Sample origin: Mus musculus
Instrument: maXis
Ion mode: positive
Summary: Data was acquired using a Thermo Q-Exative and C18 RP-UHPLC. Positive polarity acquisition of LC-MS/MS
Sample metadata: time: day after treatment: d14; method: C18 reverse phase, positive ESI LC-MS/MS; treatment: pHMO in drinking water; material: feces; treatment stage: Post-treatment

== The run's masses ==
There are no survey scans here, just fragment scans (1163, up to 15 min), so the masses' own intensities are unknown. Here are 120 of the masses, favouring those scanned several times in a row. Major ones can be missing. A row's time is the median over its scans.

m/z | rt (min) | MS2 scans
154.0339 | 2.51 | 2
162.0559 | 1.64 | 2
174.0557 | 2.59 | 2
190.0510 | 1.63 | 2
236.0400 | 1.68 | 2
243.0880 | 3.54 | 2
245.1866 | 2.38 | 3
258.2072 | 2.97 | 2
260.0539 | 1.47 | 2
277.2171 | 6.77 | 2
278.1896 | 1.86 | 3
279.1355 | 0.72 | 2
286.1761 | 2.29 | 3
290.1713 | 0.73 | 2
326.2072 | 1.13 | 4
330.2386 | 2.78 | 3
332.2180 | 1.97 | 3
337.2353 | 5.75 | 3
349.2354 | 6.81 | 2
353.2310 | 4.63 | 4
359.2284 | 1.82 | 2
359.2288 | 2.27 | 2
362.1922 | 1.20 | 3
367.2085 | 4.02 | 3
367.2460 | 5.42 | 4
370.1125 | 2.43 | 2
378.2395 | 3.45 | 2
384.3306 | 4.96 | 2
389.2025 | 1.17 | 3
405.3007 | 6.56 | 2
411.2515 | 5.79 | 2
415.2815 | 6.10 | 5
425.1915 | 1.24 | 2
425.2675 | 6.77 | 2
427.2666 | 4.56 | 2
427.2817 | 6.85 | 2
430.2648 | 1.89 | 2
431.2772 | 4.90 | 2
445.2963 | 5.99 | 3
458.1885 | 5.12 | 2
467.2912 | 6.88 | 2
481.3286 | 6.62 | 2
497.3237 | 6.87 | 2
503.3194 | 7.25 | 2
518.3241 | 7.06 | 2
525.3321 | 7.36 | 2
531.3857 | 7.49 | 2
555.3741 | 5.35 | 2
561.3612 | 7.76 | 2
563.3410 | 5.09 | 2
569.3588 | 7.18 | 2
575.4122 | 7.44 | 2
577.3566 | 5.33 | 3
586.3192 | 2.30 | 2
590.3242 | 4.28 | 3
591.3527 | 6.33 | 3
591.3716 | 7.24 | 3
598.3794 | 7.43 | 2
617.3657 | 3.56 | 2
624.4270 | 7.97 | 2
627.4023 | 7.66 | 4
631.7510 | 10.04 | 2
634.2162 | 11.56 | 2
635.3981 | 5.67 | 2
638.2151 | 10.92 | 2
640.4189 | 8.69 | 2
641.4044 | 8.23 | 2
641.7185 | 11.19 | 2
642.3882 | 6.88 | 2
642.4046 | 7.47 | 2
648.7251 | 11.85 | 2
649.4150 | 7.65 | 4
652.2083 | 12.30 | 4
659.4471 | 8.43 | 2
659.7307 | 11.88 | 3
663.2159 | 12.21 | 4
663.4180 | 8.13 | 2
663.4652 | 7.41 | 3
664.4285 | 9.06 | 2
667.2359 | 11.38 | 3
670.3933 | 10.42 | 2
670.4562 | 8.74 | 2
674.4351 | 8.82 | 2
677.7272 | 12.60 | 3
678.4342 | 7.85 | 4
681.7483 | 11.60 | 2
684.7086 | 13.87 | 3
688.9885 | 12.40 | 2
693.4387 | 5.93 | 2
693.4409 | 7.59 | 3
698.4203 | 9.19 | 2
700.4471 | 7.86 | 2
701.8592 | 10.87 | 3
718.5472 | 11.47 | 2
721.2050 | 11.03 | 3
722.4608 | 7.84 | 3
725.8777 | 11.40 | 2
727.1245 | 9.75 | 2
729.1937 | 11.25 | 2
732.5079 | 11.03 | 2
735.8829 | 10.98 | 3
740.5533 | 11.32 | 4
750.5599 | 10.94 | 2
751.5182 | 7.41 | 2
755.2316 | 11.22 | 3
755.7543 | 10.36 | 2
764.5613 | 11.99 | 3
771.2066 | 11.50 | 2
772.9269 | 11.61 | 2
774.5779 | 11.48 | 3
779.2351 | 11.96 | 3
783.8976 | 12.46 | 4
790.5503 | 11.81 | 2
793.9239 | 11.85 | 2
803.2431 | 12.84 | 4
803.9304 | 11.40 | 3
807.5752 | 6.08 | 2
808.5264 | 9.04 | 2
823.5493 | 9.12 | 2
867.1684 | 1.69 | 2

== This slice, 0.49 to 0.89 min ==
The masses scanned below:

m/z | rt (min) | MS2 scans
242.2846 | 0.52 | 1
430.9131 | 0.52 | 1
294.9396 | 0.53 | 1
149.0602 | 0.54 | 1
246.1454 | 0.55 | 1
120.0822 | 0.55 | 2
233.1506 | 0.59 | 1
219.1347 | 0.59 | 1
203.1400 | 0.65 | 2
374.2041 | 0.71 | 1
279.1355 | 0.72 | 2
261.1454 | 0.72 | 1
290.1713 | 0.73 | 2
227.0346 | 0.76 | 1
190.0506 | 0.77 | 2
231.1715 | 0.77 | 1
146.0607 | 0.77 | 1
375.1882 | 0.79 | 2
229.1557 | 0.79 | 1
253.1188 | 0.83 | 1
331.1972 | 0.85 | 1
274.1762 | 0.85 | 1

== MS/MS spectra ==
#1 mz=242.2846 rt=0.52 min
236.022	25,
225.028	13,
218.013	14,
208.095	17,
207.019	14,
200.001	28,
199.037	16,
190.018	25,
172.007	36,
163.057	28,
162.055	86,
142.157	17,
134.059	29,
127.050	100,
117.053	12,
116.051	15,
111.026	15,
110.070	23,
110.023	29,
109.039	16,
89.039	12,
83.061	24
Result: Ion formula probably C16H36N+. A better scan would help confirm this. Some main peaks are unassigned, so the spectrum may be mixed.

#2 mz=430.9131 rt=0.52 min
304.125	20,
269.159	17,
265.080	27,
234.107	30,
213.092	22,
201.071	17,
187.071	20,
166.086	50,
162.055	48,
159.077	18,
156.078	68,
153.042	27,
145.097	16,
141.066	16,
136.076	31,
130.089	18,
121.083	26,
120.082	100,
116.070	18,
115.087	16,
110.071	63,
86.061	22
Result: Fragments with one fitting formula: 136.076 C8H10NO+, 120.082 C8H10N+, 116.070 C5H10NO2+, 115.087 C5H11N2O+, 86.061 C4H8NO+. Commonly read as 136.076 (tyrosine immonium), 120.082 (phenylalanine immonium), though other structures fit.

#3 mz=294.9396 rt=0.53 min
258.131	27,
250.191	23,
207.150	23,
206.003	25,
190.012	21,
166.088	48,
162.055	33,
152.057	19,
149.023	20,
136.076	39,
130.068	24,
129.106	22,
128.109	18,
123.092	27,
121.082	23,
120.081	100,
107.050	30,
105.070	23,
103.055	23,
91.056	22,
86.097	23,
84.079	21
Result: Fragments with one fitting formula: 86.097 C5H12N+. Commonly read as 86.097 (leucine or isoleucine immonium), though other structures fit.

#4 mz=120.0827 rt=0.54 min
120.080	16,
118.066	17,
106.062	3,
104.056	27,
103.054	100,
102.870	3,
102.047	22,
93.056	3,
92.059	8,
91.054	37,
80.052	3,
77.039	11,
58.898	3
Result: Fragments with one fitting formula: 118.066 C8H8N+, 91.054 C7H7+, 77.039 C6H5+. Commonly read as 91.054 (benzyl or tropylium), though other structures fit.

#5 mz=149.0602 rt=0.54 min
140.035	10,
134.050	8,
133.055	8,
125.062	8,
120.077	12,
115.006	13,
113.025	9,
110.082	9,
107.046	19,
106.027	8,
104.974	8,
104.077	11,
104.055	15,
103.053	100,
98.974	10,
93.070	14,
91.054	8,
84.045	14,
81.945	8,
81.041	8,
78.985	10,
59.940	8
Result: Likely formula C9H8O2 ([M+H]+, ion C9H9O2+).
Peak assignments: 91.054 C7H7+ (C2H2O2 lost) | 93.070 C7H9+ (C2O2 lost) | 103.053 C8H7+ (CH2O2 lost)

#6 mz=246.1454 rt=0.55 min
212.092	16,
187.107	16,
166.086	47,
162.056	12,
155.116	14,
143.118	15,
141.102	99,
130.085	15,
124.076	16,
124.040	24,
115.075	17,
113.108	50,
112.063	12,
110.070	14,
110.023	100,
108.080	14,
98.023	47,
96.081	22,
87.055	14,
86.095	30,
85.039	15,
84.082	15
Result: Tentatively Asn-Leu, CC(C)CC(NC(=O)C(N)CC(N)=O)C(=O)O or a related isomer (C10H19N3O4, [M+H]+). Likely class: Carboxylic acids and derivatives.
Peak assignments: 85.039 C3H5N2O+ (C7H15NO3 lost) | 86.095 C5H12N+ (C5H8N2O4 lost) | 87.055 C3H7N2O+ (C7H13NO3 lost) | 96.081 C6H10N+ (C4H10N2O4 lost) | 98.023 C4H4NO2+ (C6H16N2O2 lost) | 108.080 C7H10N+ (C3H10N2O4 lost) | 110.023 C5H4NO2+ | 110.070 C5H8N3+ (C5H12O4 lost) | 113.108 C6H13N2+ (C4H7NO4 lost) | 115.075 C6H11O2+ (C4H9N3O2 lost) | 124.040 C6H6NO2+ | 124.076 C7H10NO+ (C3H10N2O3 lost) | 130.085 C6H12NO2+ (C4H8N2O2 lost) | 141.102 C7H13N2O+ (C3H7NO3 lost) | 143.118 C7H15N2O+ (C3H5NO3 lost) | 166.086 C9H12NO2+ | 187.107 C8H15N2O3+ (C2H5NO lost)

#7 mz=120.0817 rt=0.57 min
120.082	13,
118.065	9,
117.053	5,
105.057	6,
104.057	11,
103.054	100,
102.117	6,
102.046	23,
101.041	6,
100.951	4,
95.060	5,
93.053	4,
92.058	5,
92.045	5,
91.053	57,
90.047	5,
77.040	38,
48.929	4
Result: The ion is C8H10N+.
Peak assignments: 77.040 C6H5+ (C2H5N lost) | 91.053 C7H7+ (CH3N lost) | 103.054 C8H7+ (NH3 lost)

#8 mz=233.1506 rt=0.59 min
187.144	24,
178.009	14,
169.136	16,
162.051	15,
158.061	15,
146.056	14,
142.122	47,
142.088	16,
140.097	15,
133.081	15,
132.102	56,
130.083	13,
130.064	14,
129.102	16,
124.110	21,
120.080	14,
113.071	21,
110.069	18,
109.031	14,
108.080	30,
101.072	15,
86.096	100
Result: Likely formula C10H20N2O4 ([M+H]+, ion C10H21N2O4+). Likely class: Carboxylic acids and derivatives.
Peak assignments: 86.096 C5H12N+ (C5H9NO4 lost) | 101.072 C4H9N2O+ (C6H12O3 lost) | 108.080 C7H10N+ | 113.071 C5H9N2O+ (C5H12O3 lost) | 120.080 C8H10N+ | 129.102 C6H13N2O+ (C4H8O3 lost) | 130.064 C9H8N+ | 132.102 C6H14NO2+ (C4H7NO2 lost) | 142.122 C8H16NO+ (C2H5NO3 lost) | 187.144 C9H19N2O2+ (CH2O2 lost)

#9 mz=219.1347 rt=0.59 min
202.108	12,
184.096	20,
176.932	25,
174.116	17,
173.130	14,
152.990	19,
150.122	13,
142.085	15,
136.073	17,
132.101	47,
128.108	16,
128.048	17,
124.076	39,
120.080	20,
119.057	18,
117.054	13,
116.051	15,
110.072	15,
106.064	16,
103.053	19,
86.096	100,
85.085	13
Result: Likely formula C9H18N2O4 ([M+H]+, ion C9H19N2O4+). Likely class: Carboxylic acids and derivatives.
Peak assignments: 86.096 C5H12N+ (C4H7NO4 lost) | 103.053 C8H7+ | 106.064 C7H8N+ | 116.051 C8H6N+ | 117.054 C5H9O3+ (C4H10N2O lost) | 120.080 C8H10N+ | 124.076 C7H10NO+ | 128.108 C7H14NO+ (C2H5NO3 lost) | 132.101 C6H14NO2+ (C3H5NO2 lost) | 184.096 C9H14NO3+ (H2O + NH3 lost) | 202.108 C9H16NO4+ (NH3 lost)

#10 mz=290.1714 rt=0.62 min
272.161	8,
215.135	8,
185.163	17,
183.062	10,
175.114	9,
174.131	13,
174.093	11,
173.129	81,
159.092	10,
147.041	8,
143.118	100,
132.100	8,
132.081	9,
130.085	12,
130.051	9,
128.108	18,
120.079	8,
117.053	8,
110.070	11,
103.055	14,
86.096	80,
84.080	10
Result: Tentative formulas, best first: C12H24N3O5+ 0.48. Fragments with one fitting formula: 128.108 C7H14NO+, 103.055 C8H7+, 86.096 C5H12N+, 84.080 C5H10N+. Commonly read as 86.096 (leucine or isoleucine immonium), though other structures fit.

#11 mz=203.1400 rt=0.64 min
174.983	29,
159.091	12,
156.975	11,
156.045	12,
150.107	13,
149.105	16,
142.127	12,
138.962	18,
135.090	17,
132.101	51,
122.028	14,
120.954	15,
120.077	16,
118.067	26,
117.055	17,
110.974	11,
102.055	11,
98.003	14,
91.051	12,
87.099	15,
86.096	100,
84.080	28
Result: Ion formula probably C9H19N2O3+.
Ranked candidates for C9H18N2O3 [M+H]+: Ala-Leu, CC(C)CC(NC(=O)C(C)N)C(=O)O (0.17) | Ala-Ile, CCC(C)C(NC(=O)C(C)N)C(=O)O (0.06) | H-Beta-Ala-Leu-OH, CC(C)CC(NC(=O)CCN)C(=O)O (0.03) | something else (0.74)
Peak assignments: 84.080 C5H10N+ (C4H9NO3 lost) | 86.096 C5H12N+ (C4H7NO3 lost) | 91.051 C2H7N2O2+ (C7H12O lost) | 102.055 C4H8NO2+ (C5H11NO lost) | 117.055 C5H9O3+ (C4H10N2 lost) | 132.101 C6H14NO2+ (C3H5NO lost)

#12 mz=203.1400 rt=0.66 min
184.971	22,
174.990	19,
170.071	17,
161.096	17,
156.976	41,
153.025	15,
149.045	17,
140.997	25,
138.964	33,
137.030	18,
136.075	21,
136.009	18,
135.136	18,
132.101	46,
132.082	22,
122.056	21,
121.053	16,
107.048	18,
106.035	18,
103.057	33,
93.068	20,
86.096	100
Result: Fragments with one fitting formula: 86.096 C5H12N+. Commonly read as 86.096 (leucine or isoleucine immonium), though other structures fit.

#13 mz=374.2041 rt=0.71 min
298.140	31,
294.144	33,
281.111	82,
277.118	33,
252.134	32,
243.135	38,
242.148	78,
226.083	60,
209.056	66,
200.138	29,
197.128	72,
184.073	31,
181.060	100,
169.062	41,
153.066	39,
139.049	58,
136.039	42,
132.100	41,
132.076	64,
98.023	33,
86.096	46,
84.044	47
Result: Fragments with one fitting formula: 86.096 C5H12N+, 84.044 C4H6NO+. Commonly read as 84.044 (glutamate or glutamine fragment), though other structures fit.

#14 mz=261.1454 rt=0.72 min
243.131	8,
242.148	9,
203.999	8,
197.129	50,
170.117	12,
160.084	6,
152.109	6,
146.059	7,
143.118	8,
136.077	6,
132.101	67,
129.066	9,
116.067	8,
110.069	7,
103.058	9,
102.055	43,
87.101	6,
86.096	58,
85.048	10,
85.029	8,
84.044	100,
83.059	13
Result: Likely formula C11H20N2O5 ([M+H]+, ion C11H21N2O5+). Likely class: Carboxylic acids and derivatives.
Ranked candidates for C11H20N2O5 [M+H]+: Glu-Leu, CC(C)CC(NC(=O)C(N)CCC(=O)O)C(=O)O (0.50) | glutamylisoleucine, CCC(C)C(NC(=O)C(N)CCC(=O)O)C(=O)O (0.04) | something else (0.46)
Peak assignments: 83.059 C4H7N2+ (C7H14O5 lost) | 84.044 C4H6NO+ (C7H15NO4 lost) | 85.029 C4H5O2+ (C7H16N2O3 lost) | 86.096 C5H12N+ (C6H9NO5 lost) | 102.055 C4H8NO2+ (C7H13NO3 lost) | 129.066 C5H9N2O2+ (C6H12O3 lost) | 132.101 C6H14NO2+ (C5H7NO3 lost) | 136.077 C8H10NO+ | 143.118 C7H15N2O+ (C4H6O4 lost) | 146.059 C9H8NO+ | 170.117 C9H16NO2+ (C2H5NO3 lost) | 197.129 C10H17N2O2+ (CH2O2 + H2O lost)

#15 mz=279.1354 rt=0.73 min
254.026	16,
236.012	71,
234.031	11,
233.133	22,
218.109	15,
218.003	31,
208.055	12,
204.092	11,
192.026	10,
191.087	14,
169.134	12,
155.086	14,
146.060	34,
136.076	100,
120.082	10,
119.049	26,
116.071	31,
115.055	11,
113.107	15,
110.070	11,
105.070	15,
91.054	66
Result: Likely tyrosyl-proline, NC(Cc1ccc(O)cc1)C(=O)N1CCCC1C(=O)O or a close isomer (C14H18N2O4, [M+H]+). Likely class: Carboxylic acids and derivatives. A better scan would help confirm this.
Peak assignments: 91.054 C7H7+ (C7H12N2O4 lost) | 105.070 C8H9+ (C6H10N2O4 lost) | 113.107 C6H13N2+ (C8H6O4 lost) | 115.055 C9H7+ (C5H12N2O4 lost) | 116.071 C5H10NO2+ (C9H9NO2 lost) | 119.049 C8H7O+ (C6H12N2O3 lost) | 120.082 C8H10N+ (C6H9NO4 lost) | 136.076 C8H10NO+ (C6H9NO3 lost) | 146.060 C9H8NO+ (C5H11NO3 lost) | 155.086 C12H11+ (C2H8N2O4 lost)

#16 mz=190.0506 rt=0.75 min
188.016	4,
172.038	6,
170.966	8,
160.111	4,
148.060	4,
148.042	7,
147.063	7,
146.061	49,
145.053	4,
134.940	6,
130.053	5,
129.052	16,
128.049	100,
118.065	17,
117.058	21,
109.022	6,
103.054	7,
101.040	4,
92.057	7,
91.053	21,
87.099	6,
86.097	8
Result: The ion is C10H8NO3+. A better scan would help confirm this.
Peak assignments: 103.054 C8H7+ (C2HNO3 lost) | 118.065 C8H8N+ (C2O3 lost) | 128.049 C9H6N+ (CH2O3 lost) | 146.061 C9H8NO+ (CO2 lost)

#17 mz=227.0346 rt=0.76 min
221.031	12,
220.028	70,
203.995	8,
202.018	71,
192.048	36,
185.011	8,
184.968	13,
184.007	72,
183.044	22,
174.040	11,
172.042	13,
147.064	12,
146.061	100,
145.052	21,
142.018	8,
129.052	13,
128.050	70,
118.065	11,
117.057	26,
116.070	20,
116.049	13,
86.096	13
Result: Likely calcium adduct ion: CaC8H10N3ONa+.

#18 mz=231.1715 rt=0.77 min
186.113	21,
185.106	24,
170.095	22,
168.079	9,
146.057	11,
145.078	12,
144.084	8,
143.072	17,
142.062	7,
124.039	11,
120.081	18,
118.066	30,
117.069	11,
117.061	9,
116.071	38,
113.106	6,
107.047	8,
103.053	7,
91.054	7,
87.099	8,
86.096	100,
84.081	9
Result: Likely formula C11H22N2O3 ([M+H]+, ion C11H23N2O3+). A better scan would help confirm this.
Peak assignments: 84.081 C5H10N+ (C6H13NO3 lost) | 86.096 C5H12N+ (C6H11NO3 lost) | 91.054 C7H7+ | 103.053 C8H7+ | 116.071 C5H10NO2+ (C6H13NO lost) | 117.069 C9H9+ | 118.066 C8H8N+ | 120.081 C8H10N+ | 124.039 C6H6NO2+ | 186.113 C9H16NO3+ (C2H7N lost)

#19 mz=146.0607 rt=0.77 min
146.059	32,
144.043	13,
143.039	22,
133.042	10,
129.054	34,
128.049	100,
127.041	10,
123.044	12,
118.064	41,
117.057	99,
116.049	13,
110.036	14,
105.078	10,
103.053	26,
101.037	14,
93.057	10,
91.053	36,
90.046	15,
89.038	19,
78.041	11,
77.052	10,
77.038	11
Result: The ion is C9H8NO+.
Peak assignments: 77.038 C6H5+ (C3H3NO lost) | 89.038 C7H5+ (C2H3NO lost) | 91.053 C7H7+ (C2HNO lost) | 101.037 C8H5+ (CH3NO lost) | 103.053 C8H7+ (HNCO lost) | 116.049 C8H6N+ (CH2O lost) | 128.049 C9H6N+ (H2O lost) | 146.059 precursor

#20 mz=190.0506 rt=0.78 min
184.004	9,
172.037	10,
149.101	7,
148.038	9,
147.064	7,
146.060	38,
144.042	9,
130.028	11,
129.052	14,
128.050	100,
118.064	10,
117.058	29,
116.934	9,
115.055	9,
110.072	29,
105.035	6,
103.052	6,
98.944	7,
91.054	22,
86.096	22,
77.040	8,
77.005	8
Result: The ion is C10H8NO3+. Likely class: Quinolines and derivatives.
Peak assignments: 77.040 C6H5+ (C4H3NO3 lost) | 91.054 C7H7+ (C3HNO3 lost) | 105.035 C7H5O+ (C3H3NO2 lost) | 115.055 C9H7+ (CHNO3 lost) | 118.064 C8H8N+ (C2O3 lost) | 128.050 C9H6N+ (CH2O3 lost) | 146.060 C9H8NO+ (CO2 lost)

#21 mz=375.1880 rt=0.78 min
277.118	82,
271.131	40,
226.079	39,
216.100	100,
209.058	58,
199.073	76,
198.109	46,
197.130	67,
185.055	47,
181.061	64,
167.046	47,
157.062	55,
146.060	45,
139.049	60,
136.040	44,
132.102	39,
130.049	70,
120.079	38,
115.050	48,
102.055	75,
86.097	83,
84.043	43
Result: Likely formula C15H26N4O7 ([M+H]+, ion C15H27N4O7+). A better scan would help confirm this.
Ranked candidates for C15H26N4O7 [M+H]+: Glu-Asn-Leu, CC(C)CC(NC(=O)C(CC(N)=O)NC(=O)C(N)CCC(=O)O)C(=O)O (0.06) | Asn-Glu-Ile, CCC(C)C(NC(=O)C(CCC(=O)O)NC(=O)C(N)CC(N)=O)C(=O)O (0.06) | something else (0.88)
Peak assignments: 86.097 C5H12N+ | 102.055 C4H8NO2+ | 115.050 C4H7N2O2+ | 130.049 C5H8NO3+ | 132.102 C6H14NO2+ | 136.040 C7H6NO2+ | 139.049 C6H7N2O2+ | 146.060 C9H8NO+ | 157.062 C6H9N2O3+ | 167.046 C7H7N2O3+ | 181.061 C8H9N2O3+ (C7H18N2O4 lost) | 185.055 C7H9N2O4+ (C8H18N2O3 lost) | 197.130 C10H17N2O2+ (C5H10N2O5 lost) | 198.109 C5H16N3O5+ (C10H11NO2 lost) | 199.073 C8H11N2O4+ (C7H16N2O3 lost) | 271.131 C12H19N2O5+ (C3H8N2O2 lost) | 277.118 C14H17N2O4+

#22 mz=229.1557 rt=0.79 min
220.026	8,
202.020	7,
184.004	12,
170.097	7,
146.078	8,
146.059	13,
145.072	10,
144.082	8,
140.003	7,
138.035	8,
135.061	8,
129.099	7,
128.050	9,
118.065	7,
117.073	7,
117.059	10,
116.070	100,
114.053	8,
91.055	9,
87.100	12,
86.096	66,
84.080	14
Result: Likely formula C11H20N2O3 ([M+H]+, ion C11H21N2O3+). Likely class: Carboxylic acids and derivatives.
Peak assignments: 84.080 C5H10N+ (C6H11NO3 lost) | 86.096 C5H12N+ (C6H9NO3 lost) | 91.055 C7H7+ | 116.070 C5H10NO2+ (C6H11NO lost) | 118.065 C8H8N+ | 144.082 C10H10N+

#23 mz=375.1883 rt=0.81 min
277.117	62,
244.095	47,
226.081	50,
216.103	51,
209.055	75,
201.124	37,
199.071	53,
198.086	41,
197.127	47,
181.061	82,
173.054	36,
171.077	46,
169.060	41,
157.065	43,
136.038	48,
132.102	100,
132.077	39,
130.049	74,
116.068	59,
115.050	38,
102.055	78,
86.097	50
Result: Likely formula C15H26N4O7 ([M+H]+, ion C15H27N4O7+).
Ranked candidates for C15H26N4O7 [M+H]+: Glu-Asn-Leu, CC(C)CC(NC(=O)C(CC(N)=O)NC(=O)C(N)CCC(=O)O)C(=O)O (0.07) | Asn-Glu-Ile, CCC(C)C(NC(=O)C(CCC(=O)O)NC(=O)C(N)CC(N)=O)C(=O)O (0.07) | something else (0.86)
Peak assignments: 86.097 C5H12N+ | 102.055 C4H8NO2+ | 115.050 C4H7N2O2+ | 132.077 C4H10N3O2+ | 132.102 C6H14NO2+ | 136.038 C7H6NO2+ | 157.065 C11H9O+ | 169.060 C7H9N2O3+ | 171.077 C7H11N2O3+ | 181.061 C8H9N2O3+ (C7H18N2O4 lost) | 198.086 C8H12N3O3+ (C7H15NO4 lost) | 199.071 C8H11N2O4+ (C7H16N2O3 lost) | 201.124 C9H17N2O3+ (C6H10N2O4 lost) | 216.103 C13H14NO2+ | 226.081 C9H12N3O4+ (C6H15NO3 lost) | 277.117 C14H17N2O4+

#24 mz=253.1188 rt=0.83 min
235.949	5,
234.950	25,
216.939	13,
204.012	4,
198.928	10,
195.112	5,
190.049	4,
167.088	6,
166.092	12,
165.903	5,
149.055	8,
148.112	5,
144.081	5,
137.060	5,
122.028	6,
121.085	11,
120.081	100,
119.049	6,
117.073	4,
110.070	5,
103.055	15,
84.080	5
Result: Ion formula probably C12H17N2O4+. Likely class: Carboxylic acids and derivatives.
Peak assignments: 84.080 C5H10N+ (C7H7NO4 lost) | 103.055 C8H7+ (C4H10N2O4 lost) | 119.049 C8H7O+ (C4H10N2O3 lost) | 120.081 C8H10N+ (C4H7NO4 lost) | 137.060 C8H9O2+ (C4H8N2O2 lost) | 144.081 C10H10N+ (C2H7NO4 lost) | 148.112 C10H14N+ (C2H3NO4 lost) | 149.055 C4H9N2O4+ (C8H8 lost) | 190.049 C10H8NO3+ | 195.112 C10H15N2O2+ (C2H2O2 lost)

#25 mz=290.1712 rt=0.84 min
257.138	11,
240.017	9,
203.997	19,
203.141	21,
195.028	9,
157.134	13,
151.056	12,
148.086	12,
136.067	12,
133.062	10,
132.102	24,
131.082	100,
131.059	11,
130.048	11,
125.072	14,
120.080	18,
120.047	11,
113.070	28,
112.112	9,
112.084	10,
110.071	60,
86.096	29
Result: Tentative formulas, best first: C12H24N3O5+ 0.14. Fragments with one fitting formula: 125.072 C6H9N2O+, 120.080 C8H10N+, 112.112 C7H14N+, 86.096 C5H12N+. Commonly read as 120.080 (phenylalanine immonium), 86.096 (leucine or isoleucine immonium), though other structures fit.

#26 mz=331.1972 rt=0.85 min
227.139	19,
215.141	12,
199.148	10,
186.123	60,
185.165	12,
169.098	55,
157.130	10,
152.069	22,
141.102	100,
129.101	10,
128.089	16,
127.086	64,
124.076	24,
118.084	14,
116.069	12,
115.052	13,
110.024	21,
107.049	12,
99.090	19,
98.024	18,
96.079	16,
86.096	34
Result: Tentatively Asn-Val-Val, CC(C)C(NC(=O)C(NC(=O)C(N)CC(N)=O)C(C)C)C(=O)O or a related isomer (C14H26N4O5, [M+H]+).
Peak assignments: 86.096 C5H12N+ | 98.024 C4H4NO2+ | 107.049 C7H7O+ | 110.024 C5H4NO2+ | 124.076 C7H10NO+ | 127.086 C6H11N2O+ | 129.101 C6H13N2O+ | 141.102 C7H13N2O+ (C7H14N2O4 lost) | 169.098 C8H13N2O2+ (C6H14N2O3 lost) | 185.165 C10H21N2O+ (C4H6N2O4 lost) | 186.123 C8H16N3O2+ (C6H11NO3 lost) | 215.141 C10H19N2O3+ (C4H8N2O2 lost) | 227.139 C11H19N2O3+ (C3H8N2O2 lost)

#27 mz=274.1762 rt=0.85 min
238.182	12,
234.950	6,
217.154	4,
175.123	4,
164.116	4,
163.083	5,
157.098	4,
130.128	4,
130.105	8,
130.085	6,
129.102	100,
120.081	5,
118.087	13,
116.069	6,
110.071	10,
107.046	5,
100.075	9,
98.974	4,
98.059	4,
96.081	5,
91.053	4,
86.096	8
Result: Ion formula probably C12H24N3O4+.
Ranked candidates for C12H23N3O4 [M+H]+: Gly-Val-Val, CC(C)C(NC(=O)C(NC(=O)CN)C(C)C)C(=O)O (0.14) | something else (0.86)
Peak assignments: 86.096 C5H12N+ (C7H12N2O4 lost) | 91.053 C7H7+ | 96.081 C6H10N+ (C6H14N2O4 lost) | 98.059 C5H8NO+ (C7H16N2O3 lost) | 100.075 C5H10NO+ (C7H14N2O3 lost) | 107.046 C2H7N2O3+ (C10H17NO lost) | 110.071 C5H8N3+ (C7H16O4 lost) | 118.087 C5H12NO2+ (C7H12N2O2 lost) | 120.081 C8H10N+ | 129.102 C6H13N2O+ (C6H11NO3 lost) | 130.085 C6H12NO2+ (C6H12N2O2 lost) | 157.098 C7H13N2O2+ (C5H11NO2 lost) | 175.123 C11H15N2+ | 217.154 C10H21N2O3+ (C2H3NO lost)

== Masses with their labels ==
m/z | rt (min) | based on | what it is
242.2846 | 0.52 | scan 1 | tentatively C16H36N+ (the spectrum may be mixed)
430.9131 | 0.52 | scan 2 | unlabelled
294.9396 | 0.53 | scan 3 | unlabelled
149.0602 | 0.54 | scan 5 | probably C9H8O2 [M+H]+
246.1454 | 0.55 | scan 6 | tentatively Asn-Leu or an isomer, C10H19N3O4 [M+H]+
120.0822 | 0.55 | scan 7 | C8H10N+
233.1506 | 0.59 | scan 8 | probably C10H20N2O4 [M+H]+
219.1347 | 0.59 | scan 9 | probably C9H18N2O4 [M+H]+
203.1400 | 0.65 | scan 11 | tentatively C9H19N2O3+
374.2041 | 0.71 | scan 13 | unlabelled
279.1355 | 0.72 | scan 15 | likely tyrosyl-proline or an isomer, C14H18N2O4 [M+H]+
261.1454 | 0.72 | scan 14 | probably C11H20N2O5 [M+H]+
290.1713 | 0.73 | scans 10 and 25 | unlabelled
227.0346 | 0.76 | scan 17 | probably a calcium adduct ion
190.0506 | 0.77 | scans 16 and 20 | probably C10H8NO3+
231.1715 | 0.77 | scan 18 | probably C11H22N2O3 [M+H]+
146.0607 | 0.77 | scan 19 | C9H8NO+
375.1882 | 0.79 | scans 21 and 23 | probably C15H26N4O7 [M+H]+
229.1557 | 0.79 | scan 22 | probably C11H20N2O3 [M+H]+
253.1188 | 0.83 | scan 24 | tentatively C12H17N2O4+
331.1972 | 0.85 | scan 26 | tentatively Asn-Val-Val or an isomer, C14H26N4O5 [M+H]+
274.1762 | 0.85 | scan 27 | tentatively C12H24N3O4+